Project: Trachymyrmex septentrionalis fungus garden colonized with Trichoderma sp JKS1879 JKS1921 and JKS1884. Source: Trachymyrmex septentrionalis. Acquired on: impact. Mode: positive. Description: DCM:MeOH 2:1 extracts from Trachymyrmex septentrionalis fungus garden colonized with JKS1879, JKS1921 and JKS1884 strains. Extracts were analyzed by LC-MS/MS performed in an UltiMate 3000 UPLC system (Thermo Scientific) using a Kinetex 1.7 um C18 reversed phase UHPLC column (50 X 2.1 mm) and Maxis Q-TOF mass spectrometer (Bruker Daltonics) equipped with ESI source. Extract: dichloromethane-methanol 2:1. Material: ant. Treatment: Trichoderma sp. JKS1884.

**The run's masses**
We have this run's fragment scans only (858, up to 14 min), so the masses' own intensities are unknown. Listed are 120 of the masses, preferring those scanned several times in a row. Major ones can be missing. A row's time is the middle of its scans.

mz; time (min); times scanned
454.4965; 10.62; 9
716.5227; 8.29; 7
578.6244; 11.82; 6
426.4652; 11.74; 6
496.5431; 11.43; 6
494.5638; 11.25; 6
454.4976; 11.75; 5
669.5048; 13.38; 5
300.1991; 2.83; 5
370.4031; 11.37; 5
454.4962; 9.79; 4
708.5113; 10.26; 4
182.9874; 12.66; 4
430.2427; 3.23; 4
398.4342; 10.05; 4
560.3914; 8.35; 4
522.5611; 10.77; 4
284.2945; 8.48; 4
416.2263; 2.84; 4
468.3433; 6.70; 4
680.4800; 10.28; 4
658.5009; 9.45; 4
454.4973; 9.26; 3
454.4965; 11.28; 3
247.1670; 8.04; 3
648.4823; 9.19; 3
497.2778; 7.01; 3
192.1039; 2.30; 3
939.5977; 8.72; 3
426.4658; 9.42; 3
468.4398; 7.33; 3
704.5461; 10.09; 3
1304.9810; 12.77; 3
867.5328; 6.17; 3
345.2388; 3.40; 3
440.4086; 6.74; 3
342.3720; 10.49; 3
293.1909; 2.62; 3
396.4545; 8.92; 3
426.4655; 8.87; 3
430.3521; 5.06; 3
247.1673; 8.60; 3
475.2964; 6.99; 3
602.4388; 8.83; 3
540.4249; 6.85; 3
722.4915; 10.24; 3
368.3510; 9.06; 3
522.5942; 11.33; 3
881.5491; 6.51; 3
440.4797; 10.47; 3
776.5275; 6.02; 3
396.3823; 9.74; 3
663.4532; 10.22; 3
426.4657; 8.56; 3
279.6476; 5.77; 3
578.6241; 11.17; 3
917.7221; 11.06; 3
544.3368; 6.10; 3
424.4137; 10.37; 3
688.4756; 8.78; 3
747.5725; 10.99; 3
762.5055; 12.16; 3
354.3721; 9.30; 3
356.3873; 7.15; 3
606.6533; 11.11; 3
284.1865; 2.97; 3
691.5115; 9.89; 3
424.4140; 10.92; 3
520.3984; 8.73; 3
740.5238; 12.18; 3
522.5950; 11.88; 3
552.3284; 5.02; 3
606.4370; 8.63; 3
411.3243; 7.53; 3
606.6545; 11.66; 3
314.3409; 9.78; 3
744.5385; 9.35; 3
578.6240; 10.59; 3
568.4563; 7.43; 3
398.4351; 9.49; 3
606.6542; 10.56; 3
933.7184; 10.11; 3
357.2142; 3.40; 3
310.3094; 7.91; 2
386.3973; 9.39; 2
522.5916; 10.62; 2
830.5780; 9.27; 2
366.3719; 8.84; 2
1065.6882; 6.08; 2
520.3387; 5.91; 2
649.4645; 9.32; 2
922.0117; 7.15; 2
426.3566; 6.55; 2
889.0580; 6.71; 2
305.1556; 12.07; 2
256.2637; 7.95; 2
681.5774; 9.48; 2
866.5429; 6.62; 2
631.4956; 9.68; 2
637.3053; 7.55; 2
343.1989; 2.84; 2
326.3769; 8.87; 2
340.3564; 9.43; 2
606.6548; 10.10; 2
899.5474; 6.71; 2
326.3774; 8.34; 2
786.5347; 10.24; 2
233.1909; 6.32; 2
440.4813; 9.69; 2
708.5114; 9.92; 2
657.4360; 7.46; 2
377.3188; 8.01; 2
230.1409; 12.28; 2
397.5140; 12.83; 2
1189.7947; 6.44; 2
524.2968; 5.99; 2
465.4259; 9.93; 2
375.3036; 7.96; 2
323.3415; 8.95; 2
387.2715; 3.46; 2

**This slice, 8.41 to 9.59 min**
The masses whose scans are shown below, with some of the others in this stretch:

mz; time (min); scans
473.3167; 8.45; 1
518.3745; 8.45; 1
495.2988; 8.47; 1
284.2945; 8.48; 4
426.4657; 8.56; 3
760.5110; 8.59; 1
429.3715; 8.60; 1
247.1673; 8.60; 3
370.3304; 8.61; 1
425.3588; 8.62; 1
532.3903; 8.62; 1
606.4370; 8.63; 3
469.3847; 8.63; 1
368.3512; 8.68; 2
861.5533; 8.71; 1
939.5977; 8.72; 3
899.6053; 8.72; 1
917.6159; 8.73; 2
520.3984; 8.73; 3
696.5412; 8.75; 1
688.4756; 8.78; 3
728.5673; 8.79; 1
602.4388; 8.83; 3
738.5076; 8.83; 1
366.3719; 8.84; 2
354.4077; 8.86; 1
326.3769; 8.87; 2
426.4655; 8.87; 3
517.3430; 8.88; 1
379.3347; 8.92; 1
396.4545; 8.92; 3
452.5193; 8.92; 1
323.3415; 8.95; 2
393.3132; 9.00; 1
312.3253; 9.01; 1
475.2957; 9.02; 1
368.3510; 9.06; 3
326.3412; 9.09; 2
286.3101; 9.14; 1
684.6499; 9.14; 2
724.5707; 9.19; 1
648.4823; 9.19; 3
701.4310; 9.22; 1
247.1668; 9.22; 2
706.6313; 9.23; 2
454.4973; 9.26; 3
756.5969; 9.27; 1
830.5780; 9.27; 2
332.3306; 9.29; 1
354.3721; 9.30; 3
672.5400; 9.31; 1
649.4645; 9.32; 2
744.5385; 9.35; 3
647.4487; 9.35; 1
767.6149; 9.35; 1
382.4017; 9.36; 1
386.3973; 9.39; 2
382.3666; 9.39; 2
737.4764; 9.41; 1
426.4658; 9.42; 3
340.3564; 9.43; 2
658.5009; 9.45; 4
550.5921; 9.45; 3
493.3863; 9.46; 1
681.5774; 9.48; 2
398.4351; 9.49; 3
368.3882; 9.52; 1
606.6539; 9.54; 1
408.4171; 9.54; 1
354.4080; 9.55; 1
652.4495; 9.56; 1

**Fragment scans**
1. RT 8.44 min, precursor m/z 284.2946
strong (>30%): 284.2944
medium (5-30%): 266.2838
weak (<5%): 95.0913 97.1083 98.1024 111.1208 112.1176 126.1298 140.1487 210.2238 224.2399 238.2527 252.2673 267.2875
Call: Likely formula C18H37NO ([M+H]+, ion C18H38NO+).
Chance of each structure for C18H37NO [M+H]+:
- N-octadecylidenehydroxylamine, CCCCCCCCCCCCCCCCCC=NO 0.32
- N-octadecan-2-ylidenehydroxylamine, CCCCCCCCCCCCCCCCC(C)=NO 0.13
- other 0.55
Peak formulas, by exact mass:
- m/z 284.2944 C18H38NO+ precursor
- m/z 266.2838 C18H36N+ (loss of H2O)
- m/z 238.2527 C16H32N+ (loss of C2H6O)
- m/z 224.2399 C15H30N+ (loss of C3H8O)
- m/z 210.2238 C14H28N+ (loss of C4H10O)

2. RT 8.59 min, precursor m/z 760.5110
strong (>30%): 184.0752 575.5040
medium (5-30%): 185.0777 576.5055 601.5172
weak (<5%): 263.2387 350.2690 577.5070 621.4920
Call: Level 3: PS 34:2 | C40H74NO10P | [M+H]+.
Peak formulas, by exact mass:
- m/z 575.5040 C37H67O4+ (loss of C3H8NO6P)
- m/z 350.2690 C21H36NO3+
- m/z 263.2387 C18H31O+

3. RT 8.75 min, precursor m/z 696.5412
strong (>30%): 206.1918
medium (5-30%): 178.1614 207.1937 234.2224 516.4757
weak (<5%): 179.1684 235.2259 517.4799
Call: A weak lead: HexCer 34:3;O2, C40H73NO8, [M+H]+.
Peak formulas, by exact mass:
- m/z 234.2224 C16H28N+
- m/z 206.1918 C14H24N+
- m/z 178.1614 C12H20N+

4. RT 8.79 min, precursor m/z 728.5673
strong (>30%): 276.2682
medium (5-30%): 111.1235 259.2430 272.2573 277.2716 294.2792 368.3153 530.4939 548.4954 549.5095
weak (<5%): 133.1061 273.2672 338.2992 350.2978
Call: Lipid HexCer 35:2;O3 (C41H77NO9, [M+H]+); chains and positions are not fixed.
Peak formulas, by exact mass:
- m/z 549.5095 C39H65O+
- m/z 548.4954 C31H66NO6+ (loss of C10H12O3)
- m/z 530.4939 C35H64NO2+ (loss of C6H14O7)
- m/z 368.3153 C22H42NO3+
- m/z 294.2792 C19H36NO+
- m/z 276.2682 C19H34N+
- m/z 259.2430 C19H31+

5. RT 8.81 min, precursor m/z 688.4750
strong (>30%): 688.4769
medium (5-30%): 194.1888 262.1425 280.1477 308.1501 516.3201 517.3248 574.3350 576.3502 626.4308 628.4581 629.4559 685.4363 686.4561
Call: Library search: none. No formula scored well. Losses from the precursor: C2H4O2 to 628.4581.

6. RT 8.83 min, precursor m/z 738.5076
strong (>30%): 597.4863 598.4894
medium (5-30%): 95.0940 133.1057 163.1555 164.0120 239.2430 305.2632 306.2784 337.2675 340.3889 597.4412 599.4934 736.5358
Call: Fragments are those of a phosphatidylethanolamine. Mass fits PE 36:5, C41H72NO8P, as [M+H]+.
Peak formulas, by exact mass:
- m/z 306.2784 C20H36NO+
- m/z 164.0120 C4H7NO4P+

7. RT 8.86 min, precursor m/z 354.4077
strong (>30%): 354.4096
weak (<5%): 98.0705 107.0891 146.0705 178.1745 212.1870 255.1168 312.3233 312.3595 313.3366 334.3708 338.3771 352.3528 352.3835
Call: Best ion formula, uncertain: C24H52N+. This scan alone may not settle the call.

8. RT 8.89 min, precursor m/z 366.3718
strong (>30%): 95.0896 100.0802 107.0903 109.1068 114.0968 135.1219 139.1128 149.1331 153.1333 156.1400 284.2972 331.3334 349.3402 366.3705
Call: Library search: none. No formula scored well. Fragments with one fitting formula: 156.1400 C9H18NO+, 149.1331 C11H17+.

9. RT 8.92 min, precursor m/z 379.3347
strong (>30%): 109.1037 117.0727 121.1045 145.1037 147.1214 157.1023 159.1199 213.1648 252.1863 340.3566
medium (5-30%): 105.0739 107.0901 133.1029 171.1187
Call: Best ion formula, uncertain: C28H43+. This spectrum alone may not be enough to confirm it. Some main peaks are unassigned, so the spectrum may be mixed.

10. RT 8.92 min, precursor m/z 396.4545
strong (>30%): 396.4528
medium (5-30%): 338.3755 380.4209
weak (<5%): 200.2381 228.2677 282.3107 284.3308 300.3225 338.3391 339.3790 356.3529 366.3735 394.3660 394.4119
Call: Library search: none. No formula scored well.

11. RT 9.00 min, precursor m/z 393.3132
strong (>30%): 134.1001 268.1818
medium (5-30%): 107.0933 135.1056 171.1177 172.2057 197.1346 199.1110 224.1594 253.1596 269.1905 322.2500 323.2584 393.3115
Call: Best ion formula, uncertain: C28H41O+. This scan alone may not settle the call. Some main peaks are unassigned, so the spectrum may be mixed.

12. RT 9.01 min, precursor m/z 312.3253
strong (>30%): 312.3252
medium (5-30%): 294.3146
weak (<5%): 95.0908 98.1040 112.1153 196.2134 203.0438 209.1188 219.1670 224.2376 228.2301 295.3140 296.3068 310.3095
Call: Ion formula C20H42NO+; adduct and structure open.

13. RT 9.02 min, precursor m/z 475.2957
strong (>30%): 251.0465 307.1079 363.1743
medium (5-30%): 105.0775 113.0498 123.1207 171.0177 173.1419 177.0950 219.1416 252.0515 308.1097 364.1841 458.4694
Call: Best ion formula, uncertain: C28H44O4P+. Class: Organic phosphoric acids and derivatives. This scan alone may not settle the call.
Peak formulas, by exact mass:
- m/z 363.1743 C20H28O4P+ (loss of C8H16)
- m/z 251.0465 C12H12O4P+

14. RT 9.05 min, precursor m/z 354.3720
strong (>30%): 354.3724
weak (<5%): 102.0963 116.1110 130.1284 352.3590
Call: Best ion formula, uncertain: C23H48NO+. This scan alone may not settle the call.

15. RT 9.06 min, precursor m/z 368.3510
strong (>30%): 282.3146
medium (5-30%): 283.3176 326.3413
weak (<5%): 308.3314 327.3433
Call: Best ion formula, uncertain: C23H46NO2+. This scan alone may not settle the call.

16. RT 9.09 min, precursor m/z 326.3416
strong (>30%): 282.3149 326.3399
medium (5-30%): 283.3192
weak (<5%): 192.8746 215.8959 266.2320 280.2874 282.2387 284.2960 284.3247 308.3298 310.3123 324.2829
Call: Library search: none. Candidate ion formulas, none certain: C21H44NO+, score 0.87. If right, neutral C21H43NO, [M+H]+. Under C21H44NO+: fragments: 310.3123 C20H40NO+, 284.2960 C18H38NO+, 282.3149 C19H40N+.

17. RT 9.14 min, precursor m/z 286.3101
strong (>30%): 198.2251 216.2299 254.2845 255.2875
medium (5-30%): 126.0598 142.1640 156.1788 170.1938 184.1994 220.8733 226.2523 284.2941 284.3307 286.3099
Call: Ion formula C18H40NO+; adduct and structure open. This scan alone may not settle the call. Some main peaks are unassigned, so the spectrum may be mixed.

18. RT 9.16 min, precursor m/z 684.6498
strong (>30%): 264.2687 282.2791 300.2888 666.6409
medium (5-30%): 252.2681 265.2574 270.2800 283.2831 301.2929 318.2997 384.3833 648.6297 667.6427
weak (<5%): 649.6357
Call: A weak lead: Cer 42:0;O4, C42H85NO5, [M+H]+.
Peak formulas, by exact mass:
- m/z 666.6409 C42H84NO4+ (loss of H2O)
- m/z 648.6297 C42H82NO3+ (loss of 2 H2O)
- m/z 384.3833 C24H50NO2+
- m/z 318.2997 C18H40NO3+
- m/z 282.2791 C18H36NO+
- m/z 270.2800 C17H36NO+
- m/z 264.2687 C18H34N+
- m/z 252.2681 C17H34N+

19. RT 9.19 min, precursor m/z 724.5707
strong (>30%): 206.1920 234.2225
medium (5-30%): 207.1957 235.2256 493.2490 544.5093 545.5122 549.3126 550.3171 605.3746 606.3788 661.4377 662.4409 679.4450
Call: A weak lead: HexCer 36:3;O2, C42H77NO8, [M+H]+.
Peak formulas, by exact mass:
- m/z 234.2225 C16H28N+
- m/z 206.1920 C14H24N+

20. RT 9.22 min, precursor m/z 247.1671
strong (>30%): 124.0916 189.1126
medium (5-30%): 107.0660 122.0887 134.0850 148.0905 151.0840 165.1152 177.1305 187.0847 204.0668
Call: Best ion formula, uncertain: C12H19N6+. This scan alone may not settle the call. Some main peaks are unassigned, so the spectrum may be mixed.

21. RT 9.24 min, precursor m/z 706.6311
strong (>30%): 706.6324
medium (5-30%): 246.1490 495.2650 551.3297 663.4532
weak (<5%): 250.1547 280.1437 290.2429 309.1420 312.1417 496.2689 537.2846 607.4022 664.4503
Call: Ion formula C42H85NNaO5+; adduct and structure open. Another ion of the same compound would help confirm this.

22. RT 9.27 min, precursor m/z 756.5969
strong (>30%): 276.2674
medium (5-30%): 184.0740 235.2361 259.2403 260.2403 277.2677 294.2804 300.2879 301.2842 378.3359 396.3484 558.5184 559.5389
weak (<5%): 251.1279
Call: Ion formula C43H82NO9+; adduct and structure open.

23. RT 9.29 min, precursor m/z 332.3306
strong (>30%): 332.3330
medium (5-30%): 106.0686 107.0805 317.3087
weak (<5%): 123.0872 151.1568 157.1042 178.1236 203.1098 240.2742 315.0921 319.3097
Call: Ion formula C23H42N+; adduct and structure open. This scan alone may not settle the call.

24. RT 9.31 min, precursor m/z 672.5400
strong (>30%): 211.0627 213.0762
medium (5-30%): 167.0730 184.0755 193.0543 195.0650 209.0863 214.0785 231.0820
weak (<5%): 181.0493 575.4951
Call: Best ion formula, uncertain: C38H74NO8+.
Peak formulas, by exact mass:
- m/z 213.0762 C10H13O5+
- m/z 211.0627 C10H11O5+
- m/z 195.0650 C10H11O4+
- m/z 184.0755 C12H10NO+
- m/z 181.0493 C9H9O4+

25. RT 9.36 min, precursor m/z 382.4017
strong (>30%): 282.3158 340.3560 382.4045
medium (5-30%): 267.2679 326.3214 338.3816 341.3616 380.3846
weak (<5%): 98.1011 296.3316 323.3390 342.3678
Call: Ion formula C25H52NO+; adduct and structure open. This scan alone may not settle the call.

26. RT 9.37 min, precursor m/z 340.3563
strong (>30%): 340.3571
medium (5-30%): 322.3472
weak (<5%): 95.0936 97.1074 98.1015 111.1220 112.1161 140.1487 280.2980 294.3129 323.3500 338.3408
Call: Likely formula C22H45NO ([M+H]+, ion C22H46NO+).
Chance of each structure for C22H45NO [M+H]+:
- 2-[[(Z)-icos-11-enyl]amino]ethanol, CCCCCCCCC=CCCCCCCCCCCNCCO 0.15
- 3-(nonadec-1-enylamino)propan-1-ol, CCCCCCCCCCCCCCCCCC=CNCCCO 0.06
- CCCCCCCCCCCCCCCCC1CCC(O)C(C)N1 (in silico) 0.03
- other 0.76
Peak formulas, by exact mass:
- m/z 340.3571 C22H46NO+ precursor
- m/z 322.3472 C22H44N+ (loss of H2O)

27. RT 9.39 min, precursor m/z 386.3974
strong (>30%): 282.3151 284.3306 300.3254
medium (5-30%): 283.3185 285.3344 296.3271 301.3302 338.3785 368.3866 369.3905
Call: Likely formula C24H51NO2 ([M+H]+, ion C24H52NO2+).
Peak formulas, by exact mass:
- m/z 338.3785 C23H48N+ (loss of CH4O2)
- m/z 300.3254 C19H42NO+ (loss of C5H10O)
- m/z 284.3306 C19H42N+ (loss of C5H10O2)
- m/z 282.3151 C19H40N+ (loss of C5H12O2)

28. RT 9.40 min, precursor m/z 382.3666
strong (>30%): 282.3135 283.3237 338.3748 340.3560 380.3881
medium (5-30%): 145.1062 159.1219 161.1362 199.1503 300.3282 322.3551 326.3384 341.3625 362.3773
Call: Best ion formula, uncertain: C24H48NO2+.

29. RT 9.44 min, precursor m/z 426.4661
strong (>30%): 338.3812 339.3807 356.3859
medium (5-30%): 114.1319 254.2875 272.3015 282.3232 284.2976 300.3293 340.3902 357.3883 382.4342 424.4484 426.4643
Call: Best ion formula, uncertain: C28H60NO+.

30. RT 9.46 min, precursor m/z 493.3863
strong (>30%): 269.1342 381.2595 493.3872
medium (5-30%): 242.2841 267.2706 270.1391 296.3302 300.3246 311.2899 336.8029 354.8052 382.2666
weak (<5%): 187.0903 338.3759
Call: Best ion formula, uncertain: C28H54NaO5+. This scan alone may not settle the call.

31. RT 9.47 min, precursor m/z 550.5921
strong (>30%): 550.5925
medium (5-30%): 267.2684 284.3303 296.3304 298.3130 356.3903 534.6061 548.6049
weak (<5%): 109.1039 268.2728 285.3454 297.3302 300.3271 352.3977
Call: Best ion formula, uncertain: C37H76NO+. This scan alone may not settle the call.

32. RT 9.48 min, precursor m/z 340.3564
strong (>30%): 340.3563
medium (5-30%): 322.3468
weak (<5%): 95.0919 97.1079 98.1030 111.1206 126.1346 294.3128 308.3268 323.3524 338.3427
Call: Likely formula C22H45NO ([M+H]+, ion C22H46NO+).
Chance of each structure for C22H45NO [M+H]+:
- 2-[[(Z)-icos-11-enyl]amino]ethanol, CCCCCCCCC=CCCCCCCCCCCNCCO 0.28
- 3-(nonadec-1-enylamino)propan-1-ol, CCCCCCCCCCCCCCCCCC=CNCCCO 0.06
- CCCCCCCCCCCCCCCCC1CCC(O)C(C)N1 (in silico) 0.03
- other 0.63
Peak formulas, by exact mass:
- m/z 340.3563 C22H46NO+ precursor
- m/z 322.3468 C22H44N+ (loss of H2O)

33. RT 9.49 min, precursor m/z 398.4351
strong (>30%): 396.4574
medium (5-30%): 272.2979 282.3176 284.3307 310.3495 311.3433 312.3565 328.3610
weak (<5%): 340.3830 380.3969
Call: Best ion formula, uncertain: C26H56NO+. Some main peaks are unassigned, so the spectrum may be mixed.

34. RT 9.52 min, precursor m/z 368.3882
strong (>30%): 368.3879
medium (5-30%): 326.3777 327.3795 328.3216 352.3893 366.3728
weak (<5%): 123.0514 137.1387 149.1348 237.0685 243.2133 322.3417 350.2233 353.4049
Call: Best ion formula, uncertain: C24H50NO+.

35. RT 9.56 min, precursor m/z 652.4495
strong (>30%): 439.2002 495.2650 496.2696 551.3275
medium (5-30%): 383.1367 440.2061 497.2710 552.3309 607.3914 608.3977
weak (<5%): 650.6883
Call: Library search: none. Candidate ion formulas, none certain: C33H67NO9P+, score 0.09.

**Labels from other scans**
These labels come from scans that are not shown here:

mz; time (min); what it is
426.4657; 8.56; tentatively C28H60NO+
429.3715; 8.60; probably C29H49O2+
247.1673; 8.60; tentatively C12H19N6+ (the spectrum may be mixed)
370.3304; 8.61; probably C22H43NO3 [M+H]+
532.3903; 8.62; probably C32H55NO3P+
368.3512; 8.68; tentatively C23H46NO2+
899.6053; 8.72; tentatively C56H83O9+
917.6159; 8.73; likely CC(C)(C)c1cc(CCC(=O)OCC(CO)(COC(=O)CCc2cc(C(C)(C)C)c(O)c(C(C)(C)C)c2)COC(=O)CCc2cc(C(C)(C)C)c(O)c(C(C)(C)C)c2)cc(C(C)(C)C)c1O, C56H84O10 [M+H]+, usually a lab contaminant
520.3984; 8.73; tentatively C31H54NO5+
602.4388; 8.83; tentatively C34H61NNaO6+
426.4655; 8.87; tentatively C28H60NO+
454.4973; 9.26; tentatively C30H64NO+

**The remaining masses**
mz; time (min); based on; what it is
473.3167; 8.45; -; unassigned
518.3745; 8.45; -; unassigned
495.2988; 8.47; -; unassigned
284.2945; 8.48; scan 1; probably C18H37NO [M+H]+
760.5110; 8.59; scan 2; PS 34:2, C40H74NO10P [M+H]+
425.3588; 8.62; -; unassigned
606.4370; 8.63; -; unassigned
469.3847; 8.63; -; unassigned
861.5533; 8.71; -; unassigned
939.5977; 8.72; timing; probably [M+Na]+ of the molecule that gives 917.6159 (C56H84O10), usually a lab contaminant
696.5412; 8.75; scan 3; tentatively HexCer 34:3;O2, C40H73NO8 [M+H]+
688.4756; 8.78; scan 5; unassigned
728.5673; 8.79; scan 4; HexCer 35:2;O3, C41H77NO9 [M+H]+
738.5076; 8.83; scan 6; PE 36:5, C41H72NO8P [M+H]+
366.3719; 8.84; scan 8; unassigned
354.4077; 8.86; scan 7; tentatively C24H52N+
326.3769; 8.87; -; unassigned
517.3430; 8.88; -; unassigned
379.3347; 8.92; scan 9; tentatively C28H43+ (the spectrum may be mixed)
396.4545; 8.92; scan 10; unassigned
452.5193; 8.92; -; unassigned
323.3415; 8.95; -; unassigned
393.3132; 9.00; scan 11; tentatively C28H41O+ (the spectrum may be mixed)
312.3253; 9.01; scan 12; probably C20H42NO+
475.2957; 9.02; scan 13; tentatively C28H44O4P+
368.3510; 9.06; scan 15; tentatively C23H46NO2+
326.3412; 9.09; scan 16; unassigned
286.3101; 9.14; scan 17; probably C18H40NO+ (the spectrum may be mixed)
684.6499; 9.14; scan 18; tentatively Cer 42:0;O4, C42H85NO5 [M+H]+
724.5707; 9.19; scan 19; tentatively HexCer 36:3;O2, C42H77NO8 [M+H]+
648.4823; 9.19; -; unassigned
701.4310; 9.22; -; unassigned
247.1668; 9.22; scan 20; tentatively C12H19N6+ (the spectrum may be mixed)
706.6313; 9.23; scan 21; probably C42H85NNaO5+
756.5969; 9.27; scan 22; probably C43H82NO9+
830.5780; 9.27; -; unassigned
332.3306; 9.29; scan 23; probably C23H42N+
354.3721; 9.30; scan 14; tentatively C23H48NO+
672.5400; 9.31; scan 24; tentatively C38H74NO8+
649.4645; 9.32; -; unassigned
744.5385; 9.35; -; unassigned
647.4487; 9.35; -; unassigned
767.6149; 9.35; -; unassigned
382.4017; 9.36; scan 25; probably C25H52NO+
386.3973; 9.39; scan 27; probably C24H51NO2 [M+H]+
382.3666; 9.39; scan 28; tentatively C24H48NO2+
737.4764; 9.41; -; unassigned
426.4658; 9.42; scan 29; tentatively C28H60NO+
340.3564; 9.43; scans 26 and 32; probably C22H45NO [M+H]+
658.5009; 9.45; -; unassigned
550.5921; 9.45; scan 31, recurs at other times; tentatively C37H76NO+ (perhaps background, or a peak's tail)
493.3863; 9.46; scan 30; tentatively C28H54NaO5+
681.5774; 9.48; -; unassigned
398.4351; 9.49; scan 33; tentatively C26H56NO+ (the spectrum may be mixed)
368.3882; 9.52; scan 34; tentatively C24H50NO+
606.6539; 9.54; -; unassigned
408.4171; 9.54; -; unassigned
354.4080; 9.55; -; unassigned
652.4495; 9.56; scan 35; unassigned

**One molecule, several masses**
- At 8.73 min, 2 masses probably come from one molecule, likely CC(C)(C)c1cc(CCC(=O)OCC(CO)(COC(=O)CCc2cc(C(C)(C)C)c(O)c(C(C)(C)C)c2)COC(=O)CCc2cc(C(C)(C)C)c(O)c(C(C)(C)C)c2)cc(C(C)(C)C)c1O (C56H84O10), usually a lab contaminant: 917.6159 [M+H]+ and 939.5977 [M+Na]+.